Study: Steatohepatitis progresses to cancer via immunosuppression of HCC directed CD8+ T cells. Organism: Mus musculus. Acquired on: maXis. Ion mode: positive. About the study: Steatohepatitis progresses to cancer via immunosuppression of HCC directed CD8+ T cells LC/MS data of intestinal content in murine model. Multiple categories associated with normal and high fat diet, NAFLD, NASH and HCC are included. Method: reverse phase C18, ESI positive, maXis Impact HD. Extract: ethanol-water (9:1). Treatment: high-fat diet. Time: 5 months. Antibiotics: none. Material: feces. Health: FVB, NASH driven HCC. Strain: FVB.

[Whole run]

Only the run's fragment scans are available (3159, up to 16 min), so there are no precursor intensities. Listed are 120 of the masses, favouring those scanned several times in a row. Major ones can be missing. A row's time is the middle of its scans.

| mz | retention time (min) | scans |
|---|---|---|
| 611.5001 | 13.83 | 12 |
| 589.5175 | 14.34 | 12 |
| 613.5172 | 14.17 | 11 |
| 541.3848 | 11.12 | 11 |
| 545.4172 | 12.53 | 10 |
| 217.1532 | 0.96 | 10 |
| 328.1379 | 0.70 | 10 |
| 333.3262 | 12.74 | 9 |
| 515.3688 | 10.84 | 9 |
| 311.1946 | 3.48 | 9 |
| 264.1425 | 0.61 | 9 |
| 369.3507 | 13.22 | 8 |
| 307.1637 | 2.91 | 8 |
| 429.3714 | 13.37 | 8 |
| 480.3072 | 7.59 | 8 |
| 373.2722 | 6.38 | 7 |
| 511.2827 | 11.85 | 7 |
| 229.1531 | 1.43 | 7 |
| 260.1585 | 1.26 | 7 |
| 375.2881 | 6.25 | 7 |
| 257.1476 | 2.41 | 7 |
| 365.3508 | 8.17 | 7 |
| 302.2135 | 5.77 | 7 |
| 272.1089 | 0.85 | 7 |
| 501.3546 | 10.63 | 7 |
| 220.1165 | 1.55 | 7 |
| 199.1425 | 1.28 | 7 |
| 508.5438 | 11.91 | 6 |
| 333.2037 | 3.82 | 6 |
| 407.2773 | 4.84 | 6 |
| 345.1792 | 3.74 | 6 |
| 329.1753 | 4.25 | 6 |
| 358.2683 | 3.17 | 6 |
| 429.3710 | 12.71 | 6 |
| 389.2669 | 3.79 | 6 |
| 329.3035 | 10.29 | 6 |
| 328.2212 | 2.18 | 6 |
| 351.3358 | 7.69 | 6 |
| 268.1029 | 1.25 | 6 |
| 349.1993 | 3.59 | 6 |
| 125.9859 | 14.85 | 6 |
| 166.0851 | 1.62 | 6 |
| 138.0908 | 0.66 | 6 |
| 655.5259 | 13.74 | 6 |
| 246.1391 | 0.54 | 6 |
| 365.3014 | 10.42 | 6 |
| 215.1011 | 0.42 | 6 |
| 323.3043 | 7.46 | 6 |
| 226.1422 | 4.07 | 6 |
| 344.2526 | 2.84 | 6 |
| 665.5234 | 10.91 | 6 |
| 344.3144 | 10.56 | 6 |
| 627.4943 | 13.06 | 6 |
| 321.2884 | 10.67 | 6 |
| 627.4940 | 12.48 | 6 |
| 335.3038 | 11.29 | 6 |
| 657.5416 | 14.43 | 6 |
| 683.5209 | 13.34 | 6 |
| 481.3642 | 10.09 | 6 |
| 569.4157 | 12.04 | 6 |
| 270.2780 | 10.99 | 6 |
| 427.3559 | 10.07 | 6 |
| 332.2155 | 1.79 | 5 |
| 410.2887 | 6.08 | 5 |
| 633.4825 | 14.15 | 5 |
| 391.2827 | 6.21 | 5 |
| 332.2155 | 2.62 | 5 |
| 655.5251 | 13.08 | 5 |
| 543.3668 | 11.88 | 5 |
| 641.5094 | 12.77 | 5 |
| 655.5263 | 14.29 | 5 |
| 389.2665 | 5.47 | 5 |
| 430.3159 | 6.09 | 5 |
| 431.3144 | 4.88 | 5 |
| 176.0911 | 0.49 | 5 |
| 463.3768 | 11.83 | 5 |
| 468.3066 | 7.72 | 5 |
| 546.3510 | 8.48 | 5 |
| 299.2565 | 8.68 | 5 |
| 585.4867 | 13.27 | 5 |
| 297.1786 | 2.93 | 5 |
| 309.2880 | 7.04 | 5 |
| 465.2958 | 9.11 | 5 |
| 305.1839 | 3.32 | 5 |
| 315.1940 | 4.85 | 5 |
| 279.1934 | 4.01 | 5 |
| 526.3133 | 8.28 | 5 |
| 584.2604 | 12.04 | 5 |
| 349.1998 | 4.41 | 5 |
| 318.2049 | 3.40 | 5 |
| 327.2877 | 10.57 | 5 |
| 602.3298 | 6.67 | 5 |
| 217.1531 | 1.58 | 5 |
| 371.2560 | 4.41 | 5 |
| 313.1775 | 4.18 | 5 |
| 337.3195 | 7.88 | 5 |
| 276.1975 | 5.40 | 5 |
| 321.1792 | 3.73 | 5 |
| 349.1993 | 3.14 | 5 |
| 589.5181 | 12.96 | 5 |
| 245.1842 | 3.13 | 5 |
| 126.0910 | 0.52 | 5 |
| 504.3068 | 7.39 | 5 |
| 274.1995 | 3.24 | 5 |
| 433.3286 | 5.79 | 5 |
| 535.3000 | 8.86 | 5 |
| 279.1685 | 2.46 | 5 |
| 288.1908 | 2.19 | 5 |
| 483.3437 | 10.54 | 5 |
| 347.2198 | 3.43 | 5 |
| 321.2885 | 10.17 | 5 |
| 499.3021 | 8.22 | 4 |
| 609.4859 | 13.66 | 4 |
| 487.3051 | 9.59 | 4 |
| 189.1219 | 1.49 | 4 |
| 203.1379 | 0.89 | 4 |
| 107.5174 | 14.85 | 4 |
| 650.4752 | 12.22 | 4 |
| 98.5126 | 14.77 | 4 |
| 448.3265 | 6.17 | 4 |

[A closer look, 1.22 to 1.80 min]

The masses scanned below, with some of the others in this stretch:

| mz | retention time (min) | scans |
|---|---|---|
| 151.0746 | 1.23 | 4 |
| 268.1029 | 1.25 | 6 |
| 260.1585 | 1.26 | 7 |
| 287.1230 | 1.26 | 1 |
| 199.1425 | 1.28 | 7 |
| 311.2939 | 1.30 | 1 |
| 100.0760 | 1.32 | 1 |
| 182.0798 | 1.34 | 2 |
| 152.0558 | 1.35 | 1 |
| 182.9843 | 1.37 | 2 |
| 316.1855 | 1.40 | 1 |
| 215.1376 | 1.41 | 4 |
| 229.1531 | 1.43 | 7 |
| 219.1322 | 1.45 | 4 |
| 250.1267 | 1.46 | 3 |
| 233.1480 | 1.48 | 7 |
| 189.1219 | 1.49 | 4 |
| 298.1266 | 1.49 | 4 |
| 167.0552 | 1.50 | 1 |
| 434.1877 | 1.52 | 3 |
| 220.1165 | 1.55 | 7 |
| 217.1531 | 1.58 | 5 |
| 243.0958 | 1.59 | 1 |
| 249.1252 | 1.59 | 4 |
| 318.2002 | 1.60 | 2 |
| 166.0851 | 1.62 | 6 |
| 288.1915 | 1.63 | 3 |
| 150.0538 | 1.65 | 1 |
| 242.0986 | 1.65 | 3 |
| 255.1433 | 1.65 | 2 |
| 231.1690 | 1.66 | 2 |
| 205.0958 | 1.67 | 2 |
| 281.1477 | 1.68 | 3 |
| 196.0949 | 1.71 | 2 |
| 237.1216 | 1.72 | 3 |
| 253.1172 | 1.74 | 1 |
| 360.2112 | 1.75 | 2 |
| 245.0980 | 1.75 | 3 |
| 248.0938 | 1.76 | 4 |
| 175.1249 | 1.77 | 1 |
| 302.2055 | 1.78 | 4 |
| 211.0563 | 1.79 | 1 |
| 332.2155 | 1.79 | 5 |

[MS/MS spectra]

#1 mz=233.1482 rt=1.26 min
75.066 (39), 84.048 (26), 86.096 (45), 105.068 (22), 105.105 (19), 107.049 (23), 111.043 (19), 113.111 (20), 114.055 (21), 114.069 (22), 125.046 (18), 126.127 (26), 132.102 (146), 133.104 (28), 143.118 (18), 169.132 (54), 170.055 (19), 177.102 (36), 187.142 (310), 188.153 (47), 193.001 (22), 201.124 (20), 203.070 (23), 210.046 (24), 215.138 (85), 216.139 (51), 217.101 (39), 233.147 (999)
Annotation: Ion C10H21N2O4+, likely [M+H]+ of C10H20N2O4; structure open. Class: Carboxylic acids and derivatives.
Peaks: 86.096: C5H12N+; 105.068: C8H9+; 107.049: C7H7O+; 111.043: C6H7O2+; 114.055: C5H8NO2+; 126.127: C8H16N+; 132.102: C6H14NO2+; 143.118: C7H15N2O+ (C3H6O3 lost); 169.132: C9H17N2O+ (CH2O2 + H2O lost); 187.142: C9H19N2O2+ (CH2O2 lost); 201.124: C9H17N2O3+ (CH4O lost); 215.138: C10H19N2O3+ (H2O lost); 233.147: C10H21N2O4+ precursor
Candidates for C10H20N2O4 [M+H]+, with the chance of each: 2-[(3-amino-2-hydroxybutanoyl)amino]-4-methylpentanoic acid, CC(C)CC(NC(=O)C(O)C(C)N)C(=O)O: 0.14; Threonylleucine, CC(C)CC(NC(=O)C(N)C(C)O)C(=O)O: 0.04; other: 0.82

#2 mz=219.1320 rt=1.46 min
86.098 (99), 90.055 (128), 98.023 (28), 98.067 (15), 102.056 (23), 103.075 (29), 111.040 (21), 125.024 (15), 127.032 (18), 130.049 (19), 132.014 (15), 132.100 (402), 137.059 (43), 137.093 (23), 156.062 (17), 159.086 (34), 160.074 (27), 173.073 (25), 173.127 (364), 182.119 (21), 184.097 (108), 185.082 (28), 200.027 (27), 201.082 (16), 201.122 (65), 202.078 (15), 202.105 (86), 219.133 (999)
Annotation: Ion C9H19N2O4+, likely [M+H]+ of C9H18N2O4; structure open.
Peaks: 90.055: C3H8NO2+; 98.023: C4H4NO2+; 103.075: C5H11O2+; 130.049: C5H8NO3+ (C4H11NO lost); 132.100: C6H14NO2+ (C3H5NO2 lost); 137.059: C8H9O2+; 173.127: C8H17N2O2+ (CH2O2 lost); 184.097: C9H14NO3+ (H2O + NH3 lost); 201.122: C9H17N2O3+ (H2O lost); 202.105: C9H16NO4+ (NH3 lost); 219.133: C9H19N2O4+ precursor

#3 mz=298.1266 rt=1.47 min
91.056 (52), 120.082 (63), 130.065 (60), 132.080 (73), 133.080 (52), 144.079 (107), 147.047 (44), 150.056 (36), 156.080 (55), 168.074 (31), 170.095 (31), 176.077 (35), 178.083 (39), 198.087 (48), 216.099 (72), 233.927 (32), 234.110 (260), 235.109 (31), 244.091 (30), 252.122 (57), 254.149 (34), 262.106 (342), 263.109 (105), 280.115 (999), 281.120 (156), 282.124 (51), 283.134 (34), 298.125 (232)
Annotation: Ion C14H20NO6+, likely [M+H]+ of C14H19NO6; structure open.
Peaks: 130.065: C9H8N+; 132.080: C9H10N+; 156.080: C11H10N+; 234.110: C13H16NO3+ (CH2O2 + H2O lost); 252.122: C13H18NO4+ (CH2O2 lost); 262.106: C14H16NO4+ (2 H2O lost); 280.115: C14H18NO5+ (H2O lost); 298.125: C14H20NO6+ precursor
Candidates for C14H19NO6 [M+H]+, with the chance of each: O=C(O)C(Cc1ccccc1)NCC1(O)OCC(O)C1O: 0.24; O=C(O)C(Cc1ccccc1)NCC(=O)C(O)C(O)CO: 0.19; other: 0.57

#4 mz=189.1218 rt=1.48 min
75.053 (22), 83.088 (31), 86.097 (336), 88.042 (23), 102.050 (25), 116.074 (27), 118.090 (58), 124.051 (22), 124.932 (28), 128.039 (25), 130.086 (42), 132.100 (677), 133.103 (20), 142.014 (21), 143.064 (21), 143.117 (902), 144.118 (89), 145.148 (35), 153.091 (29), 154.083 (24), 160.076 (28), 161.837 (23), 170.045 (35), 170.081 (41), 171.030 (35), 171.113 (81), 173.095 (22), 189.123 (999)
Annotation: Ion C8H17N2O3+, likely [M+H]+ of C8H16N2O3; structure open.
Peaks: 86.097: C5H12N+; 130.086: C6H12NO2+ (C2H5NO lost); 132.100: C6H14NO2+ (C2H3NO lost); 143.117: C7H15N2O+ (CH2O2 lost); 171.113: C8H15N2O2+ (H2O lost); 189.123: C8H17N2O3+ precursor
Candidates for C8H16N2O3 [M+H]+, with the chance of each: Gly-Ile, CCC(C)C(NC(=O)CN)C(=O)O: 0.17; other: 0.83

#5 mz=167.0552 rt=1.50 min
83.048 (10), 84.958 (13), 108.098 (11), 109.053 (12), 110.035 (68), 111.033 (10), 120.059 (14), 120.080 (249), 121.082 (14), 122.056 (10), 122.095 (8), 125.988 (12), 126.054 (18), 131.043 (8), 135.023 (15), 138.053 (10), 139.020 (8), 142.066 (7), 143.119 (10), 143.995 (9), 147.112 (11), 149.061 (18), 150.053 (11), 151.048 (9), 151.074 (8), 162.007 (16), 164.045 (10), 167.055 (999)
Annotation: Tentative composition C6H7N4O2+. The call may need more than this one scan.

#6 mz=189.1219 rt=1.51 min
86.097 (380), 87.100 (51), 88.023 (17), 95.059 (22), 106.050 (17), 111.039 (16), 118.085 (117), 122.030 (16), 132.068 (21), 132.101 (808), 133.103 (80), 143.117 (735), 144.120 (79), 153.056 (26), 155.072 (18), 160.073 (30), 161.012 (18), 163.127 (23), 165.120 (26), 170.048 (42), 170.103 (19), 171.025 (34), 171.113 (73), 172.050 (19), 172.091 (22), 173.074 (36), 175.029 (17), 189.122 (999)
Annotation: Ion C8H17N2O3+, likely [M+H]+ of C8H16N2O3; structure open. Class: Carboxylic acids and derivatives.
Peaks: 86.097: C5H12N+; 118.085: C5H12NO2+ (C3H5NO lost); 132.101: C6H14NO2+ (C2H3NO lost); 143.117: C7H15N2O+ (CH2O2 lost); 171.113: C8H15N2O2+ (H2O lost); 189.122: C8H17N2O3+ precursor
Candidates for C8H16N2O3 [M+H]+, with the chance of each: Gly-Ile, CCC(C)C(NC(=O)CN)C(=O)O: 0.17; other: 0.83

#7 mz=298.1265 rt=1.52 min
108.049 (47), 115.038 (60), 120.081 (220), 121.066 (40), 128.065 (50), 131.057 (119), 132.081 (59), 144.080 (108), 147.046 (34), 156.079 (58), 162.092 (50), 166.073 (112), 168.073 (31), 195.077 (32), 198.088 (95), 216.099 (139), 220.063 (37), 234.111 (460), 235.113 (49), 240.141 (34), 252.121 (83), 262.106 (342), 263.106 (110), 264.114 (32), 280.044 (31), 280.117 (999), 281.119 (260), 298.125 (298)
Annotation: Ion C14H20NO6+, likely [M+H]+ of C14H19NO6; structure open. Class: Carboxylic acids and derivatives.
Peaks: 115.038: C5H7O3+; 120.081: C8H10N+; 132.081: C9H10N+; 144.080: C10H10N+; 234.111: C13H16NO3+ (CH2O2 + H2O lost); 252.121: C13H18NO4+ (CH2O2 lost); 262.106: C14H16NO4+ (2 H2O lost); 280.117: C14H18NO5+ (H2O lost); 298.125: C14H20NO6+ precursor
Candidates for C14H19NO6 [M+H]+, with the chance of each: O=C(O)C(Cc1ccccc1)NCC1(O)OCC(O)C1O: 0.24; O=C(O)C(Cc1ccccc1)NCC(=O)C(O)C(O)CO: 0.19; other: 0.57

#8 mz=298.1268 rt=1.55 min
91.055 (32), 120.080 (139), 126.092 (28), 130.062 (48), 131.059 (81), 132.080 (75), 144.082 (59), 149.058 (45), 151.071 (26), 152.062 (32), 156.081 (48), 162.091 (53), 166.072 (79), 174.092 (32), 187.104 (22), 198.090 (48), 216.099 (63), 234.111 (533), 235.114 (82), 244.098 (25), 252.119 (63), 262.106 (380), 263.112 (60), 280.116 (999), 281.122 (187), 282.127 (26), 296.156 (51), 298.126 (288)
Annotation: Ion C14H20NO6+, likely [M+H]+ of C14H19NO6; structure open.
Peaks: 120.080: C8H10N+; 132.080: C9H10N+; 149.058: C9H9O2+; 156.081: C11H10N+; 162.091: C10H12NO+; 166.072: C5H12NO5+; 198.090: C13H12NO+; 234.111: C13H16NO3+ (CH2O2 + H2O lost); 262.106: C14H16NO4+ (2 H2O lost); 280.116: C14H18NO5+ (H2O lost); 298.126: C14H20NO6+ precursor
Candidates for C14H19NO6 [M+H]+, with the chance of each: O=C(O)C(Cc1ccccc1)NCC1(O)OCC(O)C1O: 0.24; O=C(O)C(Cc1ccccc1)NCC(=O)C(O)C(O)CO: 0.19; other: 0.57

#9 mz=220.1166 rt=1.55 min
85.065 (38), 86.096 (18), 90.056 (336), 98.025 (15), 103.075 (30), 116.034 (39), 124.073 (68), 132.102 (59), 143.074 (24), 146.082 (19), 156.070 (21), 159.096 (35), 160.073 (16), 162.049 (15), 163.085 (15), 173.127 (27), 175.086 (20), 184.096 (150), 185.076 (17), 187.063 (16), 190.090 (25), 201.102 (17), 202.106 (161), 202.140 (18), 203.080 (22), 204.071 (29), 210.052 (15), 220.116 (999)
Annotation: Level 3: C9H17NO5 | [M+H]+ | pantothenic acid or isomer | OC(C(=O)NCCC(=O)O)C(C)(C)CO.
Peaks: 90.056: C3H8NO2+; 98.025: C4H4NO2+; 103.075: C5H11O2+; 116.034: C4H6NO3+; 184.096: C9H14NO3+ (2 H2O lost); 202.106: C9H16NO4+ (H2O lost); 220.116: C9H18NO5+ precursor

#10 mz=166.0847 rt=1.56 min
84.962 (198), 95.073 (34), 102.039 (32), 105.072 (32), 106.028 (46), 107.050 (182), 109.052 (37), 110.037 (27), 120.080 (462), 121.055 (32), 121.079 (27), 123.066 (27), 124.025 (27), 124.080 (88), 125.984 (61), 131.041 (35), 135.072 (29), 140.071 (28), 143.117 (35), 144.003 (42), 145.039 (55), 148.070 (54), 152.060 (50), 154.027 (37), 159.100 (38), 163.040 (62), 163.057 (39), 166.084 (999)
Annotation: Ion C9H12NO2+, likely [M+H]+ of C9H11NO2; structure open.
Peaks: 106.028: C6H4NO+ (C3H8O lost); 107.050: C7H7O+ (C2H5NO lost); 120.080: C8H10N+ (CH2O2 lost); 140.071: C7H10NO2+ (C2H2 lost); 166.084: C9H12NO2+ precursor

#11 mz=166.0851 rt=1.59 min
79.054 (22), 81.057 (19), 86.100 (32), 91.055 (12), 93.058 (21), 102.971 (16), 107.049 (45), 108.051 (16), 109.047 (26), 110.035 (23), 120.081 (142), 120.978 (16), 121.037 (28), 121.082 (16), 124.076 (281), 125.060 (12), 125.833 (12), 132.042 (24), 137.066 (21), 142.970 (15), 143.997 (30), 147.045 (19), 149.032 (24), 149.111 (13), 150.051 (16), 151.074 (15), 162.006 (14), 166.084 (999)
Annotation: Ion C9H12NO2+, likely [M+H]+ of C9H11NO2; structure open.
Peaks: 79.054: C6H7+ (C3H5NO2 lost); 91.055: C7H7+ (C2H5NO2 lost); 107.049: C7H7O+ (C2H5NO lost); 120.081: C8H10N+ (CH2O2 lost); 124.076: C7H10NO+ (C2H2O lost); 125.060: C7H9O2+ (C2H3N lost); 166.084: C9H12NO2+ precursor

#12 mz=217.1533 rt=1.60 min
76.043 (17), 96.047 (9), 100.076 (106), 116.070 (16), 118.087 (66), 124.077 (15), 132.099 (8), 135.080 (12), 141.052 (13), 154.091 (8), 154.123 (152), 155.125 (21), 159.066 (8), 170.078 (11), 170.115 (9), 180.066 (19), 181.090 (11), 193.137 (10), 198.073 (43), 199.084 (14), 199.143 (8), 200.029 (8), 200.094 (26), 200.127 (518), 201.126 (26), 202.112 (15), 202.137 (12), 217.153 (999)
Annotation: Ion C10H21N2O3+, likely [M+H]+ of C10H20N2O3; structure open.
Peaks: 100.076: C5H10NO+; 118.087: C5H12NO2+ (C5H9NO lost); 154.123: C9H16NO+ (CH5NO2 lost); 200.127: C10H18NO3+ (NH3 lost); 217.153: C10H21N2O3+ precursor
Candidates for C10H20N2O3 [M+H]+, with the chance of each: 2-(5-aminopentanoylamino)-3-methylbutanoic acid, CC(C)C(NC(=O)CCCCN)C(=O)O: 0.14; other: 0.86

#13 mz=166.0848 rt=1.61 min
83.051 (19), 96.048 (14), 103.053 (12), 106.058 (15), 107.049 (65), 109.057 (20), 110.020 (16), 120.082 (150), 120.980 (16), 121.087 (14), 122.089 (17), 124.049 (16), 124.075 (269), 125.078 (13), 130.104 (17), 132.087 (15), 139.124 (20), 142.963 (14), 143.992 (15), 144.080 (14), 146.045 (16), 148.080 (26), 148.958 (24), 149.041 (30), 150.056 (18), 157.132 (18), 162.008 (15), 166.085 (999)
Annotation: Ion C9H12NO2+, likely [M+H]+ of C9H11NO2; structure open.
Peaks: 103.053: C8H7+ (CH5NO2 lost); 107.049: C7H7O+ (C2H5NO lost); 124.075: C7H10NO+ (C2H2O lost); 166.085: C9H12NO2+ precursor
Candidates for C9H11NO2 [M+H]+, with the chance of each: Methacetin, COc1ccc(NC(C)=O)cc1: 0.07; 6,7,8,9-tetrahydroquinolizine-2,4-dione, O=C1C=C2CCCCN2C(=O)C1: 0.04; 2-acetamido-4-methylphenol, CC(=O)Nc1cc(C)ccc1O: 0.04; other: 0.85

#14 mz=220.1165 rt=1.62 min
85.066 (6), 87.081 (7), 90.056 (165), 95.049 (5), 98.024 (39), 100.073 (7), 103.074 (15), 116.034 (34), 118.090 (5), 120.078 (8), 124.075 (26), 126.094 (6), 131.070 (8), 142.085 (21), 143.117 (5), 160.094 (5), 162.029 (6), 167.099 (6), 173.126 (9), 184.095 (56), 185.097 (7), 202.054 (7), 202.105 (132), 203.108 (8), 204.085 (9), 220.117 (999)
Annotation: C9H17NO5, seen as [M+H]+. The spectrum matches pantothenic acid, OCC(C)(C)C(O)C(=O)NCCC(=O)O (MSI level 2).
Peaks: 87.081: C5H11O+; 90.056: C3H8NO2+; 95.049: C6H7O+; 98.024: C4H4NO2+; 103.074: C5H11O2+; 116.034: C4H6NO3+; 124.075: C7H10NO+; 142.085: C7H12NO2+ (C2H6O3 lost); 184.095: C9H14NO3+ (2 H2O lost); 202.105: C9H16NO4+ (H2O lost); 220.117: C9H18NO5+ precursor

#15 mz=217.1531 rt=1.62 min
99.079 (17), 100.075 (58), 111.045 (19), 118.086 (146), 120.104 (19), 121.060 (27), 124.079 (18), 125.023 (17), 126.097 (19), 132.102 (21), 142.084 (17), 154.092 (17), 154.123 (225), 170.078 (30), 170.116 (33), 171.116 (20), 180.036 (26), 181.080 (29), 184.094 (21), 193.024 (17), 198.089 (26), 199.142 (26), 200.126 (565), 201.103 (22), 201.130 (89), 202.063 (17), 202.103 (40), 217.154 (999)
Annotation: Ion C10H21N2O3+, likely [M+H]+ of C10H20N2O3; structure open.
Peaks: 100.075: C5H10NO+; 118.086: C5H12NO2+ (C5H9NO lost); 121.060: C3H9N2O3+ (C7H12 lost); 154.123: C9H16NO+ (CH5NO2 lost); 170.116: C9H16NO2+ (CH5NO lost); 199.142: C10H19N2O2+ (H2O lost); 200.126: C10H18NO3+ (NH3 lost); 217.154: C10H21N2O3+ precursor
Candidates for C10H20N2O3 [M+H]+, with the chance of each: 2-(5-aminopentanoylamino)-3-methylbutanoic acid, CC(C)C(NC(=O)CCCCN)C(=O)O: 0.14; other: 0.86

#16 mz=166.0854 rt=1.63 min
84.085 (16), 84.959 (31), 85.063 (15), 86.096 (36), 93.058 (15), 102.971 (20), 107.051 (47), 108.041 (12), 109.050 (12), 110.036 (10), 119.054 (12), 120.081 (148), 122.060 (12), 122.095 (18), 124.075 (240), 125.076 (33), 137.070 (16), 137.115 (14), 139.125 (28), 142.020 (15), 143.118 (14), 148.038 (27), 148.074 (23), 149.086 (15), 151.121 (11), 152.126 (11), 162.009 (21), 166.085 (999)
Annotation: Ion C9H12NO2+, likely [M+H]+ of C9H11NO2; structure open.
Peaks: 120.081: C8H10N+ (CH2O2 lost); 122.060: C7H8NO+ (C2H4O lost); 122.095: C8H12N+ (CO2 lost); 124.075: C7H10NO+ (C2H2O lost); 148.074: C9H10NO+ (H2O lost); 166.085: C9H12NO2+ precursor

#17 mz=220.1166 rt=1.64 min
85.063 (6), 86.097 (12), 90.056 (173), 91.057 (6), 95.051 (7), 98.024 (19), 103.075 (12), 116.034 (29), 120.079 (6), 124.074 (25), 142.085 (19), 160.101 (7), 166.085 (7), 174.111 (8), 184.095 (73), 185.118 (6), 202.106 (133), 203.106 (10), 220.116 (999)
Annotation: Putatively pantothenic acid (C9H17NO5, [M+H]+): CC(C)(CO)C(O)C(=O)NCCC(=O)O.
Peaks: 90.056: C3H8NO2+; 98.024: C4H4NO2+; 103.075: C5H11O2+; 116.034: C4H6NO3+; 124.074: C7H10NO+; 142.085: C7H12NO2+ (C2H6O3 lost); 166.085: C9H12NO2+ (3 H2O lost); 174.111: C8H16NO3+ (CH2O2 lost); 184.095: C9H14NO3+ (2 H2O lost); 202.106: C9H16NO4+ (H2O lost); 220.116: C9H18NO5+ precursor

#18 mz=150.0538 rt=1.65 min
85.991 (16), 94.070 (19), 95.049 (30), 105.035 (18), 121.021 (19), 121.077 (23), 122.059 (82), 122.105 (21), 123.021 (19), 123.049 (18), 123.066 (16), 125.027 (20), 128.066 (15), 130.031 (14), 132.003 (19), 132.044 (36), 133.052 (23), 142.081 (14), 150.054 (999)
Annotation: Ion C8H8NO2+, likely [M+H]+ of C8H7NO2; structure open.

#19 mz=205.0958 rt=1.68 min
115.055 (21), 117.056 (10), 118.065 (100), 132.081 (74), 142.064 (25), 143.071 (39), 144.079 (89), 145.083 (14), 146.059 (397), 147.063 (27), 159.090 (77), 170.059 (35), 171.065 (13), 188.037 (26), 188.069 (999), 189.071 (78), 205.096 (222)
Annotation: Level 2: Tryptophan | C11H12N2O2 | [M+H]+ | NC(Cc1c[nH]c2ccccc12)C(=O)O Could also be O=C(O)CNCc1c[nH]c2ccccc12.
Peaks: 118.065: C8H8N+ (C3H5NO2 lost); 132.081: C9H10N+ (C2H3NO2 lost); 142.064: C10H8N+ (CH5NO2 lost); 144.079: C10H10N+ (CH3NO2 lost); 146.059: C9H8NO+ (C2H5NO lost); 159.090: C10H11N2+ (CH2O2 lost); 170.059: C11H8NO+ (H2O + NH3 lost); 188.069: C11H10NO2+ (NH3 lost); 205.096: C11H13N2O2+ precursor

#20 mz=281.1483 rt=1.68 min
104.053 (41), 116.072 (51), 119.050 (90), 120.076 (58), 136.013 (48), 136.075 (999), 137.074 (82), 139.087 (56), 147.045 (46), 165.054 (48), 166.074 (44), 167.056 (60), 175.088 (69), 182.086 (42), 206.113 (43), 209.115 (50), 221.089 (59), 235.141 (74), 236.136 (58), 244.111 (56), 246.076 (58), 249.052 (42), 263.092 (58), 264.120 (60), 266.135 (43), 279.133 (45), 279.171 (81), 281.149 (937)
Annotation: Ion C14H21N2O4+, likely [M+H]+ of C14H20N2O4; structure open.
Peaks: 136.075: C8H10NO+; 139.087: C7H11N2O+; 147.045: C9H7O2+; 165.054: C9H9O3+; 209.115: C12H17O3+ (C2H4N2O lost); 264.120: C14H18NO4+ (NH3 lost); 281.149: C14H21N2O4+ precursor

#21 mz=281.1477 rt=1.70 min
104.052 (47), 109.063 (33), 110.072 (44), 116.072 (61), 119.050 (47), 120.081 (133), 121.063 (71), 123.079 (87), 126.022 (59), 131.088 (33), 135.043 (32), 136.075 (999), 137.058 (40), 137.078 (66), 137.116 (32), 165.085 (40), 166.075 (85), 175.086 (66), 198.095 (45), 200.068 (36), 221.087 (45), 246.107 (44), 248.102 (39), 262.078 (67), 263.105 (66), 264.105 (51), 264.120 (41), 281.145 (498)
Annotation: Ion C14H21N2O4+, likely [M+H]+ of C14H20N2O4; structure open.
Peaks: 116.072: C5H10NO2+; 119.050: C8H7O+; 120.081: C8H10N+; 121.063: C8H9O+; 123.079: C8H11O+; 136.075: C8H10NO+; 137.058: C8H9O2+; 175.086: C10H11N2O+; 264.120: C14H18NO4+ (NH3 lost)
Candidates for C14H20N2O4 [M+H]+, with the chance of each: Tyrosyl-Valine, CC(C)C(NC(=O)C(N)Cc1ccc(O)cc1)C(=O)O: 0.29; CCCC(NC(=O)C(N)Cc1ccc(O)cc1)C(=O)O (in silico): 0.08; other: 0.63

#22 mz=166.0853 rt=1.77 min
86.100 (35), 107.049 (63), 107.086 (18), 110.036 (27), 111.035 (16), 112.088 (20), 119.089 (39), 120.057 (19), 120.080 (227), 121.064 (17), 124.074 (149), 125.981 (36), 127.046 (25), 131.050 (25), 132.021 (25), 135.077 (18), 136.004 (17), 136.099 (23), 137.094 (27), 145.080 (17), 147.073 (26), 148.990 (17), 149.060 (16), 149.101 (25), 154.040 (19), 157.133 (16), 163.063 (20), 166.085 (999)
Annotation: Composition C9H12NO2+; not identified further. Possibly formed in the source.
Peaks: 107.049: C7H7O+ (C2H5NO lost); 107.086: C8H11+ (CHNO2 lost); 120.080: C8H10N+ (CH2O2 lost); 121.064: C8H9O+ (CH3NO lost); 124.074: C7H10NO+ (C2H2O lost); 131.050: C9H7O+ (H2O + NH3 lost); 149.060: C9H9O2+ (NH3 lost); 166.085: C9H12NO2+ precursor

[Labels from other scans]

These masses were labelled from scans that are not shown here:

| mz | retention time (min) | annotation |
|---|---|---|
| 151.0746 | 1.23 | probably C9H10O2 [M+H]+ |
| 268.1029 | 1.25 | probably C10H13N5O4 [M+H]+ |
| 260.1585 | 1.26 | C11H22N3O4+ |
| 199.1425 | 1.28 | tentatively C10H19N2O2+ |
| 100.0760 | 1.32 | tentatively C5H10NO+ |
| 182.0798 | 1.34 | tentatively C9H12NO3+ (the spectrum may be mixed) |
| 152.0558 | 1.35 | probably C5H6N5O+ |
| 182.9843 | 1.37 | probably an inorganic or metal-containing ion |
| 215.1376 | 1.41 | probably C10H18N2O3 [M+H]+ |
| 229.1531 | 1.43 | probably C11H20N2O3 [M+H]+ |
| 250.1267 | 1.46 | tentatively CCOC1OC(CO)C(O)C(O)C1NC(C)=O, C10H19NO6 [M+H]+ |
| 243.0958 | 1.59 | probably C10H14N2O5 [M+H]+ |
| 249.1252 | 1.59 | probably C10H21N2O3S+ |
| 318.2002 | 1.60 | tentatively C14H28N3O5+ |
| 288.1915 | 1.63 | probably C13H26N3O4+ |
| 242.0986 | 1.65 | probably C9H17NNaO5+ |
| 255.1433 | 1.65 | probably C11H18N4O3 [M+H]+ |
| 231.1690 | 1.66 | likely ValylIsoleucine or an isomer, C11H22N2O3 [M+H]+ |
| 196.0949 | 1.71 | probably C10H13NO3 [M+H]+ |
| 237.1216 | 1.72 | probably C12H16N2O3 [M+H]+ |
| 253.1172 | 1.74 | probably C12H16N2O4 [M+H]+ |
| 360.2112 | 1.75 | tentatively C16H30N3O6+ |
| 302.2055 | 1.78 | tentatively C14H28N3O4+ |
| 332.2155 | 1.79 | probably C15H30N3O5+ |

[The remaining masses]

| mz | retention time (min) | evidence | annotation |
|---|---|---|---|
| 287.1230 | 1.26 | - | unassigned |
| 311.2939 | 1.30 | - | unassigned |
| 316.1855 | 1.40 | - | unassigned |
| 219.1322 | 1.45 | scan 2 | probably C9H18N2O4 [M+H]+ |
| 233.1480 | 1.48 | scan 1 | probably C10H20N2O4 [M+H]+ |
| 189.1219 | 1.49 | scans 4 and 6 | probably C8H16N2O3 [M+H]+ |
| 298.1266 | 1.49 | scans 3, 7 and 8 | probably C14H19NO6 [M+H]+ |
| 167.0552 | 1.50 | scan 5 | tentatively C6H7N4O2+ |
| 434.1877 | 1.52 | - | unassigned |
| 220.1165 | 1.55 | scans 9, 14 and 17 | putatively pantothenic acid, C9H17NO5 [M+H]+ |
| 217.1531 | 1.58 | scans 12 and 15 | probably C10H20N2O3 [M+H]+ |
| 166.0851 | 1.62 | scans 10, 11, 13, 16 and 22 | probably C9H11NO2 [M+H]+ |
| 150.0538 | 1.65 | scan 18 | probably C8H7NO2 [M+H]+ |
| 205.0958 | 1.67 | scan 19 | putatively Tryptophan or an isomer, C11H12N2O2 [M+H]+ |
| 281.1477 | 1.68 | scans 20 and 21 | probably C14H20N2O4 [M+H]+ |
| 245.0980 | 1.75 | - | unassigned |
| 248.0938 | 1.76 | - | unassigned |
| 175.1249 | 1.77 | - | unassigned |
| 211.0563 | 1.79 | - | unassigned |